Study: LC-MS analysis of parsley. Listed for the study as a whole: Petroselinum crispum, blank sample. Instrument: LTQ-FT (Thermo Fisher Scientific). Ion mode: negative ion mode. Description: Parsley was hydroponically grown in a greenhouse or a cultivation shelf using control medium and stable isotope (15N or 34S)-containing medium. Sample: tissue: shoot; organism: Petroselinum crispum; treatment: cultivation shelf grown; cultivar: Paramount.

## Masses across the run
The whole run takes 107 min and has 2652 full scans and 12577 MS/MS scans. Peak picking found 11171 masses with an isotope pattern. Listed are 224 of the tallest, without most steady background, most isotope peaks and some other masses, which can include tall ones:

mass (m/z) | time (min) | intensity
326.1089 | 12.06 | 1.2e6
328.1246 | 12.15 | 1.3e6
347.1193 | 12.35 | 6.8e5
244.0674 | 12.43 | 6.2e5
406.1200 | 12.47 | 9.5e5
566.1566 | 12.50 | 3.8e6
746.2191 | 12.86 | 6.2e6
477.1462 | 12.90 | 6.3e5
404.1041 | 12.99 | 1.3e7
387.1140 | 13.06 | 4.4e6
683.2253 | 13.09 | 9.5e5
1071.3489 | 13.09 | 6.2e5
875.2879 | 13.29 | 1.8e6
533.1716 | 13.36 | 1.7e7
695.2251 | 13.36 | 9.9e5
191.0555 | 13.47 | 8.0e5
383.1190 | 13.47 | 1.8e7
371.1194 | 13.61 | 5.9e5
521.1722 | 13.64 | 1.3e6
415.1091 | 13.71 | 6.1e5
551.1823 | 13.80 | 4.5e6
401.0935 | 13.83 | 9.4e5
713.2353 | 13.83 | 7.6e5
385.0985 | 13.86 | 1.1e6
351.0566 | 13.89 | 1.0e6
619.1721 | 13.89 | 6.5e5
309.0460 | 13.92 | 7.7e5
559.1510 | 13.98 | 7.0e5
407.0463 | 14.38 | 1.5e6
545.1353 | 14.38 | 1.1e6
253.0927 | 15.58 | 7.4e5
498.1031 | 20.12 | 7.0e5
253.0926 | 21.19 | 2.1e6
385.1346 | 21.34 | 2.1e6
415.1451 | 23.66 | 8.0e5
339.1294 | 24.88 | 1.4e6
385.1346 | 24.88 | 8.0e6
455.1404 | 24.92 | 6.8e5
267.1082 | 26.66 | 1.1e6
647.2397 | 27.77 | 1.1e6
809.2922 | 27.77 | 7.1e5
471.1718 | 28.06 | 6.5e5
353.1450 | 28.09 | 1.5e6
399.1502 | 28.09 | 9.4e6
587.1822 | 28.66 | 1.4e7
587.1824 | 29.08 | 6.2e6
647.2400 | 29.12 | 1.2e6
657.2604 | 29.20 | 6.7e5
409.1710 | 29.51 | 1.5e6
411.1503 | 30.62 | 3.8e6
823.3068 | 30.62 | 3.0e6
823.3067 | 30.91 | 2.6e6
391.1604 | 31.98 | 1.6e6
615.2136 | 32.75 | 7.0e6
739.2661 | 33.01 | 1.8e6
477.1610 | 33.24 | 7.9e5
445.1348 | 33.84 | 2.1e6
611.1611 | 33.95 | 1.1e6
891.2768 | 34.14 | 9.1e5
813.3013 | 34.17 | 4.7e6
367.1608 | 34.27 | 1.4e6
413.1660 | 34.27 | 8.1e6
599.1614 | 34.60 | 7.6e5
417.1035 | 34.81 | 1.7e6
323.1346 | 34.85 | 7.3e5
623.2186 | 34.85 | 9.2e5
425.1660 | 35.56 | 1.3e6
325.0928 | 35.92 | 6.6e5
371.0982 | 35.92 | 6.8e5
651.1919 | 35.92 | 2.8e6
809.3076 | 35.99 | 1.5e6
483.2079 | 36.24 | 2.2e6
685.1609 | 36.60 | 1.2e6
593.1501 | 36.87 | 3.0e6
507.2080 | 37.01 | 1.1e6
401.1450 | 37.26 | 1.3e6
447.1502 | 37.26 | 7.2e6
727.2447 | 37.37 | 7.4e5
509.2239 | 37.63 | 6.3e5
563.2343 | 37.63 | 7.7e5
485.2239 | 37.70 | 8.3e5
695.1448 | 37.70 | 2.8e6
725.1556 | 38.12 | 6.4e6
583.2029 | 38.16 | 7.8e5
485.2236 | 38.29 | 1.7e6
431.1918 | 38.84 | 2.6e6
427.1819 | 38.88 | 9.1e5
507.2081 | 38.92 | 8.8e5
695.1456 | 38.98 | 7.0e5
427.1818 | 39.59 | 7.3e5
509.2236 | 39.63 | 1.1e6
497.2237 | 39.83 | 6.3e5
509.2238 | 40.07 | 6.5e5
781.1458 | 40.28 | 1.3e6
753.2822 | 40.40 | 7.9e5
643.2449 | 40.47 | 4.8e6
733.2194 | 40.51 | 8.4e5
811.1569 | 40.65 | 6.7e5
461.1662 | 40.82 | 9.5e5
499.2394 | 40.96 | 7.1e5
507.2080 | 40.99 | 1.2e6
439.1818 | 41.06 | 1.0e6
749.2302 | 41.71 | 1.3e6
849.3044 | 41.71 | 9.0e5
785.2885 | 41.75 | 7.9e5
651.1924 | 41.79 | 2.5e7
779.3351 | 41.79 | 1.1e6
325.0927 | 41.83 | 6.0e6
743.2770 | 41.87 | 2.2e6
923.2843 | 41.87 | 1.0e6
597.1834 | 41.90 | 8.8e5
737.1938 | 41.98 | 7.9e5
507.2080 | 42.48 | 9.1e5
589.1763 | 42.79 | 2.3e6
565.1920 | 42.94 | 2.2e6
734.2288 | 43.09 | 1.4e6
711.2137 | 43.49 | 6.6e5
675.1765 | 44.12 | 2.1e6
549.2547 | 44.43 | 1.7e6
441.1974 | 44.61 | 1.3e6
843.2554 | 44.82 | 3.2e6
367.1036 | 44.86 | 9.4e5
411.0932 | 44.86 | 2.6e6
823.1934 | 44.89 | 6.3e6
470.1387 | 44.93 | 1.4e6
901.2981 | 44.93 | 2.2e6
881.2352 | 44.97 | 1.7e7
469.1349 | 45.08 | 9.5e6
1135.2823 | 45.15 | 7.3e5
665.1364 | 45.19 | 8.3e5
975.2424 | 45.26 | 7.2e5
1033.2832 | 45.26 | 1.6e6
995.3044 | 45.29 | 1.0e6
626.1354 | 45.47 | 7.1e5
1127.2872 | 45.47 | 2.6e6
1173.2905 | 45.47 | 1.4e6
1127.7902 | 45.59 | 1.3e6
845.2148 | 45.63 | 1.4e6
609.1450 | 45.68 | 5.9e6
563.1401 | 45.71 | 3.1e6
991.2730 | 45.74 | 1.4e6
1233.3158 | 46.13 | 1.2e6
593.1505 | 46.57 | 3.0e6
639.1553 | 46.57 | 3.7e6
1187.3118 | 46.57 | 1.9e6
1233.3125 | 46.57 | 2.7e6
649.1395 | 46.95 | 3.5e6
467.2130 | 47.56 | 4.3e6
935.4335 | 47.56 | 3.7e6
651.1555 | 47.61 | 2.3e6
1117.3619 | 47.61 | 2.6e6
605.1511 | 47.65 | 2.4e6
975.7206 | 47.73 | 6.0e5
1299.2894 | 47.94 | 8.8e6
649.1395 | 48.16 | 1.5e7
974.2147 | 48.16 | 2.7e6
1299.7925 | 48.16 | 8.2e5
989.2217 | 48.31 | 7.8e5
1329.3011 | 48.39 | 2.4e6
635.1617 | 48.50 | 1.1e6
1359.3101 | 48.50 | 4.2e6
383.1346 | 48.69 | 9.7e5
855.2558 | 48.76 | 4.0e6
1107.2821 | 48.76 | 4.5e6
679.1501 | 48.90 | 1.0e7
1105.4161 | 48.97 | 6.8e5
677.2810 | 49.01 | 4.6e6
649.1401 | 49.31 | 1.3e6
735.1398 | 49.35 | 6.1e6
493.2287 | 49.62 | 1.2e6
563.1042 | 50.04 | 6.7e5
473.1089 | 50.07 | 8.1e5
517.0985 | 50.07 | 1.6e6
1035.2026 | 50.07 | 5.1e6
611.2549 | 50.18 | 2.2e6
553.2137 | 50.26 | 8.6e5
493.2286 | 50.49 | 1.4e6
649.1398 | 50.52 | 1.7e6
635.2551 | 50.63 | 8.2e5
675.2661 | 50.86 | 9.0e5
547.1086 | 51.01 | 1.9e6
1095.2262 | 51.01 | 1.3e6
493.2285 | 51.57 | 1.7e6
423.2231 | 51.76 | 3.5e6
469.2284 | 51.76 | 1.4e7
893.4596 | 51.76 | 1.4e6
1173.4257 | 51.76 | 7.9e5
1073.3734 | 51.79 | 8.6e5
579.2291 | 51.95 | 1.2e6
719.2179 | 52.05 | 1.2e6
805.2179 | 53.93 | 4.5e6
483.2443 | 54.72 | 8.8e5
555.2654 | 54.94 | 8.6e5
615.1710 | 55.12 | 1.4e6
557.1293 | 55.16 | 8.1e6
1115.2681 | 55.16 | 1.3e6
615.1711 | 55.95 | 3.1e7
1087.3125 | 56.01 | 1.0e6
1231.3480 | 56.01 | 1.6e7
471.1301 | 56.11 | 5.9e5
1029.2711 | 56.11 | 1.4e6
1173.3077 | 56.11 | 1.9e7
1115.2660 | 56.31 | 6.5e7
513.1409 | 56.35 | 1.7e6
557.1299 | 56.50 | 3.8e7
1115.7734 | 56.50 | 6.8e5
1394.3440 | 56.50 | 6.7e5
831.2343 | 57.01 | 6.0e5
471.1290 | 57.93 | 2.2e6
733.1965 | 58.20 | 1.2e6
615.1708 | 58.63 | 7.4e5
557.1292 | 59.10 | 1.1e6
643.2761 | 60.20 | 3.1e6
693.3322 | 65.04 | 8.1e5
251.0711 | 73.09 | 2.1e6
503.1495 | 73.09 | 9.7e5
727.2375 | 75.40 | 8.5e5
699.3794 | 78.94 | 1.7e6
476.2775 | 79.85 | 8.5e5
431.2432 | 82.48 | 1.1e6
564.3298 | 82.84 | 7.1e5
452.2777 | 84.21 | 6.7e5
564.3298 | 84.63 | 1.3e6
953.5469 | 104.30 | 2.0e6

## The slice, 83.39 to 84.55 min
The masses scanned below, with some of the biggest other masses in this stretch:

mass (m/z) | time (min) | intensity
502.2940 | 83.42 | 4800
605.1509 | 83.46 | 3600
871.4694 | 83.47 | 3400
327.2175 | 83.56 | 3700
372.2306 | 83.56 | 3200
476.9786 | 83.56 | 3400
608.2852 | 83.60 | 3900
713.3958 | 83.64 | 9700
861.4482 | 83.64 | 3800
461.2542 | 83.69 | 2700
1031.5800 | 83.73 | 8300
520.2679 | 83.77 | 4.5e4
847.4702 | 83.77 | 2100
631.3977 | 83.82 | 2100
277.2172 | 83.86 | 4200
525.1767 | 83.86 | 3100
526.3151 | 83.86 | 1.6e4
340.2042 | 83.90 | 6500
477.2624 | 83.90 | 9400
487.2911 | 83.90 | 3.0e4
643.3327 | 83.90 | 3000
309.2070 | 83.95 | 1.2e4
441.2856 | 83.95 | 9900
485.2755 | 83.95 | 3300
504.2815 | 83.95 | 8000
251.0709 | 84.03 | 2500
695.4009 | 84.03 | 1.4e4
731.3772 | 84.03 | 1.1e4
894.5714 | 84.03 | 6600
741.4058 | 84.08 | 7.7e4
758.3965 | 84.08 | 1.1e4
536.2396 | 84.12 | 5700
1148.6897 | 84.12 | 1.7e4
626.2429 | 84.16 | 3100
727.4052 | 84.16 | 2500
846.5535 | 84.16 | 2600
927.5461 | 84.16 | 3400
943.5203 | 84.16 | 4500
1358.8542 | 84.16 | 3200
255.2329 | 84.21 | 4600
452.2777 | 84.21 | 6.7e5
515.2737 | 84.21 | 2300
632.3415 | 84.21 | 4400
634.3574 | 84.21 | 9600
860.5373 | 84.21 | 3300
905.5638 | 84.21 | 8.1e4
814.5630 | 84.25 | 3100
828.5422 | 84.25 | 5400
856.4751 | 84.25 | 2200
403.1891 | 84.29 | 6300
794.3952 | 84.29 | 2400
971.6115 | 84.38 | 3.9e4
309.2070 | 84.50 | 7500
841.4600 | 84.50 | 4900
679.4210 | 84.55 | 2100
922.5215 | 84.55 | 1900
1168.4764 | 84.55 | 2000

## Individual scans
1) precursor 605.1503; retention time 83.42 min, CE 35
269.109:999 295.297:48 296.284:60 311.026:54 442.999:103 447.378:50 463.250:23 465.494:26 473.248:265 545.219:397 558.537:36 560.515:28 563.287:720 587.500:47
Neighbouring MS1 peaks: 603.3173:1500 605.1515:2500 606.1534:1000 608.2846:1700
Ion formula probably C28H29O15-. A better scan would help confirm this. Some main peaks are unassigned, so the spectrum may be mixed.

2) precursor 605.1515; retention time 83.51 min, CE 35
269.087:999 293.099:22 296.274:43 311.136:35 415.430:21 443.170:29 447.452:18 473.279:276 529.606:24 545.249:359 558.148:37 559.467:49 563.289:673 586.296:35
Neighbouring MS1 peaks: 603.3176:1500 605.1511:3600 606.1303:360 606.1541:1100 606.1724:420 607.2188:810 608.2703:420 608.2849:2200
Ion formula probably C28H29O15-. Some main peaks are unassigned, so the spectrum may be mixed.

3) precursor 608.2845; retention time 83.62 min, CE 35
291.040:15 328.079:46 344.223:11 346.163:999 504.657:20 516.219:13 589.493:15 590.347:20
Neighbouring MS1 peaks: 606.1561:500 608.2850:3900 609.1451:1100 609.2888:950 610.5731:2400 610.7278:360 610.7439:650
Formula candidates: C27H47NO12P-, score 0.82. Top candidate: [M-H]- of C27H48NO12P. Assuming C27H47NO12P-: fragments: 346.163 C12H29NO8P-, 328.079 C10H19NO9P-.

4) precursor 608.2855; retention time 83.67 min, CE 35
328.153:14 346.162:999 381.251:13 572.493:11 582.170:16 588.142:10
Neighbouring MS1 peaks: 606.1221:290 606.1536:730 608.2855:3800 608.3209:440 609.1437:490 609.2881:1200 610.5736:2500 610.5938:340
Formula candidates: C34H42NO9-, score 0.47; C27H47NO12P-, score 0.26.

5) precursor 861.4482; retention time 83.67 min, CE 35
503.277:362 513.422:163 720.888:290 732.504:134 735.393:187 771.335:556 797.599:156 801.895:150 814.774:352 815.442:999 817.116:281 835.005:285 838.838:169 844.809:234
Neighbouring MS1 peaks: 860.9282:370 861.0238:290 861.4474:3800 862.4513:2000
Ion formula probably C42H69O18-. Some main peaks are unassigned, so the spectrum may be mixed.

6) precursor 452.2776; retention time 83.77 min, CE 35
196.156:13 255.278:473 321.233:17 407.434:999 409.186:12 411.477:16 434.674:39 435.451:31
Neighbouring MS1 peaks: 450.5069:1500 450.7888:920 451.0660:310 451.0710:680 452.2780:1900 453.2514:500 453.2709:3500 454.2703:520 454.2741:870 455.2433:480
Ion formula probably C21H43NO7P-. A better scan would help confirm this. Some main peaks are unassigned, so the spectrum may be mixed.

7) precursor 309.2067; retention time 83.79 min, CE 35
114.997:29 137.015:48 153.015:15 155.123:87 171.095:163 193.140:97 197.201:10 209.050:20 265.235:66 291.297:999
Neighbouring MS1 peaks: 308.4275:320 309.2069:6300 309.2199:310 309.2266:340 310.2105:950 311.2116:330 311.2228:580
Ion formula probably C18H29O4-. Some main peaks are unassigned, so the spectrum may be mixed.

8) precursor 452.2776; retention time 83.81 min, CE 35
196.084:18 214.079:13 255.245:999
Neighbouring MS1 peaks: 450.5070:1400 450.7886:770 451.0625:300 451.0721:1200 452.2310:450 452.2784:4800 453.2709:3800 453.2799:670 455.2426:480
Ion formula probably C21H43NO7P-. A better scan would help confirm this.

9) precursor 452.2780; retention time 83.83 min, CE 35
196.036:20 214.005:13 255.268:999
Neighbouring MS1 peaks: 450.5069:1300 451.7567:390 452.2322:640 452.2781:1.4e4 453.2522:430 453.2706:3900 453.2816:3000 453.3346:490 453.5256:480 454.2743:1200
Ion formula probably C21H43NO7P-. A better scan would help confirm this.

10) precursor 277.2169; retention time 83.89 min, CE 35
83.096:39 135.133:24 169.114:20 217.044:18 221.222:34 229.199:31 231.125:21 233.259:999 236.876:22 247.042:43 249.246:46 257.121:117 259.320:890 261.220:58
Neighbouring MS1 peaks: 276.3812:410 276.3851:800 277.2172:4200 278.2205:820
Ion formula probably C18H29O2-. Some main peaks are unassigned, so the spectrum may be mixed.

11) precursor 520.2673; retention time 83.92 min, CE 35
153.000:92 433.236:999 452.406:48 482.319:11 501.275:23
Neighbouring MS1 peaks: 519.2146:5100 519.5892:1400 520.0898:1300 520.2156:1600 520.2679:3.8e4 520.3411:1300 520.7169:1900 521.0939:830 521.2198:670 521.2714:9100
Probably LPS 18:2, C24H44NO9P, as [M-H]-.
Annotated peaks:
433.236 C21H38O7P- (C3H5NO2 lost)

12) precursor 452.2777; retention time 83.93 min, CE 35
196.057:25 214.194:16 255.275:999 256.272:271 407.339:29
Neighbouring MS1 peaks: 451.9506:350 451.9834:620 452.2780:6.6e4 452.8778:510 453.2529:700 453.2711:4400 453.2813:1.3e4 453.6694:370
Ion formula probably C21H43NO7P-. A better scan would help confirm this.

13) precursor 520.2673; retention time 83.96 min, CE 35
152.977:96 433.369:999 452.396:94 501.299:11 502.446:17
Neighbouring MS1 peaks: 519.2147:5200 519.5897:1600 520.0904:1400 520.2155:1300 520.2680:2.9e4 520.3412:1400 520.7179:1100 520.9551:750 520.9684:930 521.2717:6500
Ion formula probably C24H43NO9P-. A better scan would help confirm this. Some main peaks are unassigned, so the spectrum may be mixed.

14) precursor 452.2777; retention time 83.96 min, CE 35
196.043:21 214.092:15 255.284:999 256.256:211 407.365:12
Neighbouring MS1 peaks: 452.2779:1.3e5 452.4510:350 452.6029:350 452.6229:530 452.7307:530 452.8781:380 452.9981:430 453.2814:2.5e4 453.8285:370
Ion formula probably C21H43NO7P-. A better scan would help confirm this.

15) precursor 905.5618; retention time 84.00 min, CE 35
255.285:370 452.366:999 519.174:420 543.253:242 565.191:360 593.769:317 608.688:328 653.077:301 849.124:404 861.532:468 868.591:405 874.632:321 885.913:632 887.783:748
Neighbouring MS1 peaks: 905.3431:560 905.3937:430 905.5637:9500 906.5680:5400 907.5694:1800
Ion formula probably C42H87N2O14P2-. This ion alone may not settle the call. Some main peaks are unassigned, so the spectrum may be mixed.

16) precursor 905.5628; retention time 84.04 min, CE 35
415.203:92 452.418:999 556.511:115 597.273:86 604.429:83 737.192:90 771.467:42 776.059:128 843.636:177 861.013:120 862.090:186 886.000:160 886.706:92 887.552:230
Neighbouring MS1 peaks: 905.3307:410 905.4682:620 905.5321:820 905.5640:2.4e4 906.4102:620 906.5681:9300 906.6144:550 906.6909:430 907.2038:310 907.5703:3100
Ion formula probably C42H87N2O14P2-. This ion alone may not settle the call.

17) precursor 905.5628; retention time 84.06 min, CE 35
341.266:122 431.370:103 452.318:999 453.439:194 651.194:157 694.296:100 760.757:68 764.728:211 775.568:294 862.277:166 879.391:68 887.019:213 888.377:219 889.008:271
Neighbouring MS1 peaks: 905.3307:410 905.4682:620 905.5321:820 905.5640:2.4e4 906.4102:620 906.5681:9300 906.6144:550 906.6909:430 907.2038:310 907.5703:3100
Ion formula probably C42H87N2O14P2-. This ion alone may not settle the call.

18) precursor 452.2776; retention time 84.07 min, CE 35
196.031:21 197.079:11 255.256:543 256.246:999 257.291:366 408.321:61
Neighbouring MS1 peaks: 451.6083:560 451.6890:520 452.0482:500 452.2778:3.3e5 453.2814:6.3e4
The ion is C21H43NO7P-. A better scan would help confirm this.

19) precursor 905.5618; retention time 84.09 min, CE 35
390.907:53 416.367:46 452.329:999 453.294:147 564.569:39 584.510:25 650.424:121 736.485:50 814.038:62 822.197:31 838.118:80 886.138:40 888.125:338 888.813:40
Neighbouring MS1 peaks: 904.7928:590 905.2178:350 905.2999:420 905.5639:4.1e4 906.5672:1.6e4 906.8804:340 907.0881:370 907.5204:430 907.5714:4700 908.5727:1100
Tentatively the lipid LPE 16:0 (C21H44NO7P, [2M-H]-). This ion alone may not settle the call.
Annotated peaks:
452.329 C26H47NO3P-

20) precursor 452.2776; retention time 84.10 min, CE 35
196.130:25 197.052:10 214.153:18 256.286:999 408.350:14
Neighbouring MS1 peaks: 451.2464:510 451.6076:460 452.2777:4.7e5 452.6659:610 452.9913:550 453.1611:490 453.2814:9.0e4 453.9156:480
Ion formula probably C21H43NO7P-.

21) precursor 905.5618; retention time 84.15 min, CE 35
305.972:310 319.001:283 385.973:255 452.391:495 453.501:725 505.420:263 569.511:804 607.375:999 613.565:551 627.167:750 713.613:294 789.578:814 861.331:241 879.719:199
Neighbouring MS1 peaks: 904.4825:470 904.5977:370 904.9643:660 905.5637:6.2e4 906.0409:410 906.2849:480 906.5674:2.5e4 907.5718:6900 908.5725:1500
Tentatively the lipid LPE 16:0 (C21H44NO7P, [2M-H]-). This ion alone may not settle the call.
Annotated peaks:
319.001 C14H8O7P-
452.391 C31H50NO-
789.578 C40H87O10P2-

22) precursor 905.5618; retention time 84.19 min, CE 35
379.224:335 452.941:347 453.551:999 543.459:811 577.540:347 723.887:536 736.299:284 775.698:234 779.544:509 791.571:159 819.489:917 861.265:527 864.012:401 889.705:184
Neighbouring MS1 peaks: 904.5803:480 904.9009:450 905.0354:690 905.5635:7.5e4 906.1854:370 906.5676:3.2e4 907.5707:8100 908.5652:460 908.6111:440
Ion formula probably C42H87N2O14P2-. This ion alone may not settle the call.

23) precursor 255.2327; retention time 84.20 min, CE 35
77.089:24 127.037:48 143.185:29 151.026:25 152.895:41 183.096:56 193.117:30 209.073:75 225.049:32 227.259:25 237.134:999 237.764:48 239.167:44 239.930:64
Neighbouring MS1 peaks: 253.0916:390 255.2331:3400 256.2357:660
Ion formula probably C16H31O2-. Some main peaks are unassigned, so the spectrum may be mixed.

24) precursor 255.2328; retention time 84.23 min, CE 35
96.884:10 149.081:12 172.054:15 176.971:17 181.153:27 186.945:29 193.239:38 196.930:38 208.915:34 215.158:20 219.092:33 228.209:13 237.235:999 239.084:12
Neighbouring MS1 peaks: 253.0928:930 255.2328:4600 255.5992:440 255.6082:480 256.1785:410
Ion formula probably C16H31O2-. Some main peaks are unassigned, so the spectrum may be mixed.

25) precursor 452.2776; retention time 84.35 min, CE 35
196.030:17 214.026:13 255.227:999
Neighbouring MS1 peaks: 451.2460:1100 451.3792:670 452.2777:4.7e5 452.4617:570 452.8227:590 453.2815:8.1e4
Ion formula probably C21H43NO7P-.

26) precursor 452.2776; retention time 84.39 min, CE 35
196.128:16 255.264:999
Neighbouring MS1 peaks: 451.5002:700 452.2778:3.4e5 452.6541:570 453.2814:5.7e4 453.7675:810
Ion formula probably C21H43NO7P-. A better scan would help confirm this.

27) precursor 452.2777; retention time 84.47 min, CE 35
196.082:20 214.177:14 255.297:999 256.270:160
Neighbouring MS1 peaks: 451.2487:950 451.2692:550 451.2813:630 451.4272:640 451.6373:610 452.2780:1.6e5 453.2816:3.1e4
Ion formula probably C21H43NO7P-. A better scan would help confirm this.

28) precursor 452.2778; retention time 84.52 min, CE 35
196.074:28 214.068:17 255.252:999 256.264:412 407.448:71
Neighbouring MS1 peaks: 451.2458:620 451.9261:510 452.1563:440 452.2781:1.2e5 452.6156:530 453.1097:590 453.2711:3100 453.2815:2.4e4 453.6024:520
Ion formula probably C21H43NO7P-. A better scan would help confirm this.

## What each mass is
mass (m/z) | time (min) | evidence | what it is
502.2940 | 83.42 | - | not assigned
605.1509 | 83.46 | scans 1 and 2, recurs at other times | tentatively C28H29O15- (the spectrum may be mixed) (perhaps background, or a peak's tail)
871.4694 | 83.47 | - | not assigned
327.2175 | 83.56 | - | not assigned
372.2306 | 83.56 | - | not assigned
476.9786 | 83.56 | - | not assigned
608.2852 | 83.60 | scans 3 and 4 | not assigned
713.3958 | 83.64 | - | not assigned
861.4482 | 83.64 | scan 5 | tentatively C42H69O18- (the spectrum may be mixed)
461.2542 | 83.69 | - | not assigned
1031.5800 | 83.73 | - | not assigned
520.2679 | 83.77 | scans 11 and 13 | likely LPS 18:2, C24H44NO9P [M-H]-
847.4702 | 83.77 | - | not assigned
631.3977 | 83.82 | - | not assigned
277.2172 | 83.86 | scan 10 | tentatively C18H29O2- (the spectrum may be mixed)
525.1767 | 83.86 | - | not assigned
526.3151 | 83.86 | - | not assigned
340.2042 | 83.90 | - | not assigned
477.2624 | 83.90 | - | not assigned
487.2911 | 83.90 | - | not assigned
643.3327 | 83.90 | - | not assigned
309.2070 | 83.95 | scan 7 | tentatively C18H29O4- (the spectrum may be mixed)
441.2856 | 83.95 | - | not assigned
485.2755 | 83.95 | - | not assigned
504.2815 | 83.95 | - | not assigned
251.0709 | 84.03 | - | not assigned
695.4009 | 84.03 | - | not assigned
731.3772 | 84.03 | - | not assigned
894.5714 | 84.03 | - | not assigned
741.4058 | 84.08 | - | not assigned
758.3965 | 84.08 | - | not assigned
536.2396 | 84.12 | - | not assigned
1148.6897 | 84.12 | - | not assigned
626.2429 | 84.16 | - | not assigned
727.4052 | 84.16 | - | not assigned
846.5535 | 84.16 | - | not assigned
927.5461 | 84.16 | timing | probably [2M+Na-2H]- of the molecule that gives 905.5638 (tentatively LPE 16:0)
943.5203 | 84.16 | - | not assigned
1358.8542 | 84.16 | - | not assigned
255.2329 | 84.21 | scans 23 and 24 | tentatively C16H31O2- (the spectrum may be mixed)
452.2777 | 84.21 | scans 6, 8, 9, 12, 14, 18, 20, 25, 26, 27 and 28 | tentatively C21H43NO7P- (the spectrum may be mixed), which with 515.2737 fits [M-H]- of C21H44NO7P
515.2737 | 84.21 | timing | probably [M+NO3]- of the molecule that gives 452.2777 (tentatively C21H44NO7P)
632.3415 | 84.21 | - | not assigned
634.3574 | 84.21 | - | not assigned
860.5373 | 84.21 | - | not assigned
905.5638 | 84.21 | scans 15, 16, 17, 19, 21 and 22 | tentatively LPE 16:0, C21H44NO7P [2M-H]-
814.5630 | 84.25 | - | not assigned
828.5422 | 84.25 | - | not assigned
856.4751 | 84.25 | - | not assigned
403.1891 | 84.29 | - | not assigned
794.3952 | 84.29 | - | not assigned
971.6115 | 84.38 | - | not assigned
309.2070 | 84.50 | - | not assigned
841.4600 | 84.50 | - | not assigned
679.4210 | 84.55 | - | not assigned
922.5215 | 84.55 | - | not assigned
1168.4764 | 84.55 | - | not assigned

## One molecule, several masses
- At 84.21 min, 2 masses probably come from one molecule, tentatively LPE 16:0 (C21H44NO7P): 905.5638 [2M-H]- and 927.5461 [2M+Na-2H]-.
- At 84.21 min, 2 masses probably come from one molecule, C21H44NO7P: 452.2777 [M-H]- and 515.2737 [M+NO3]-.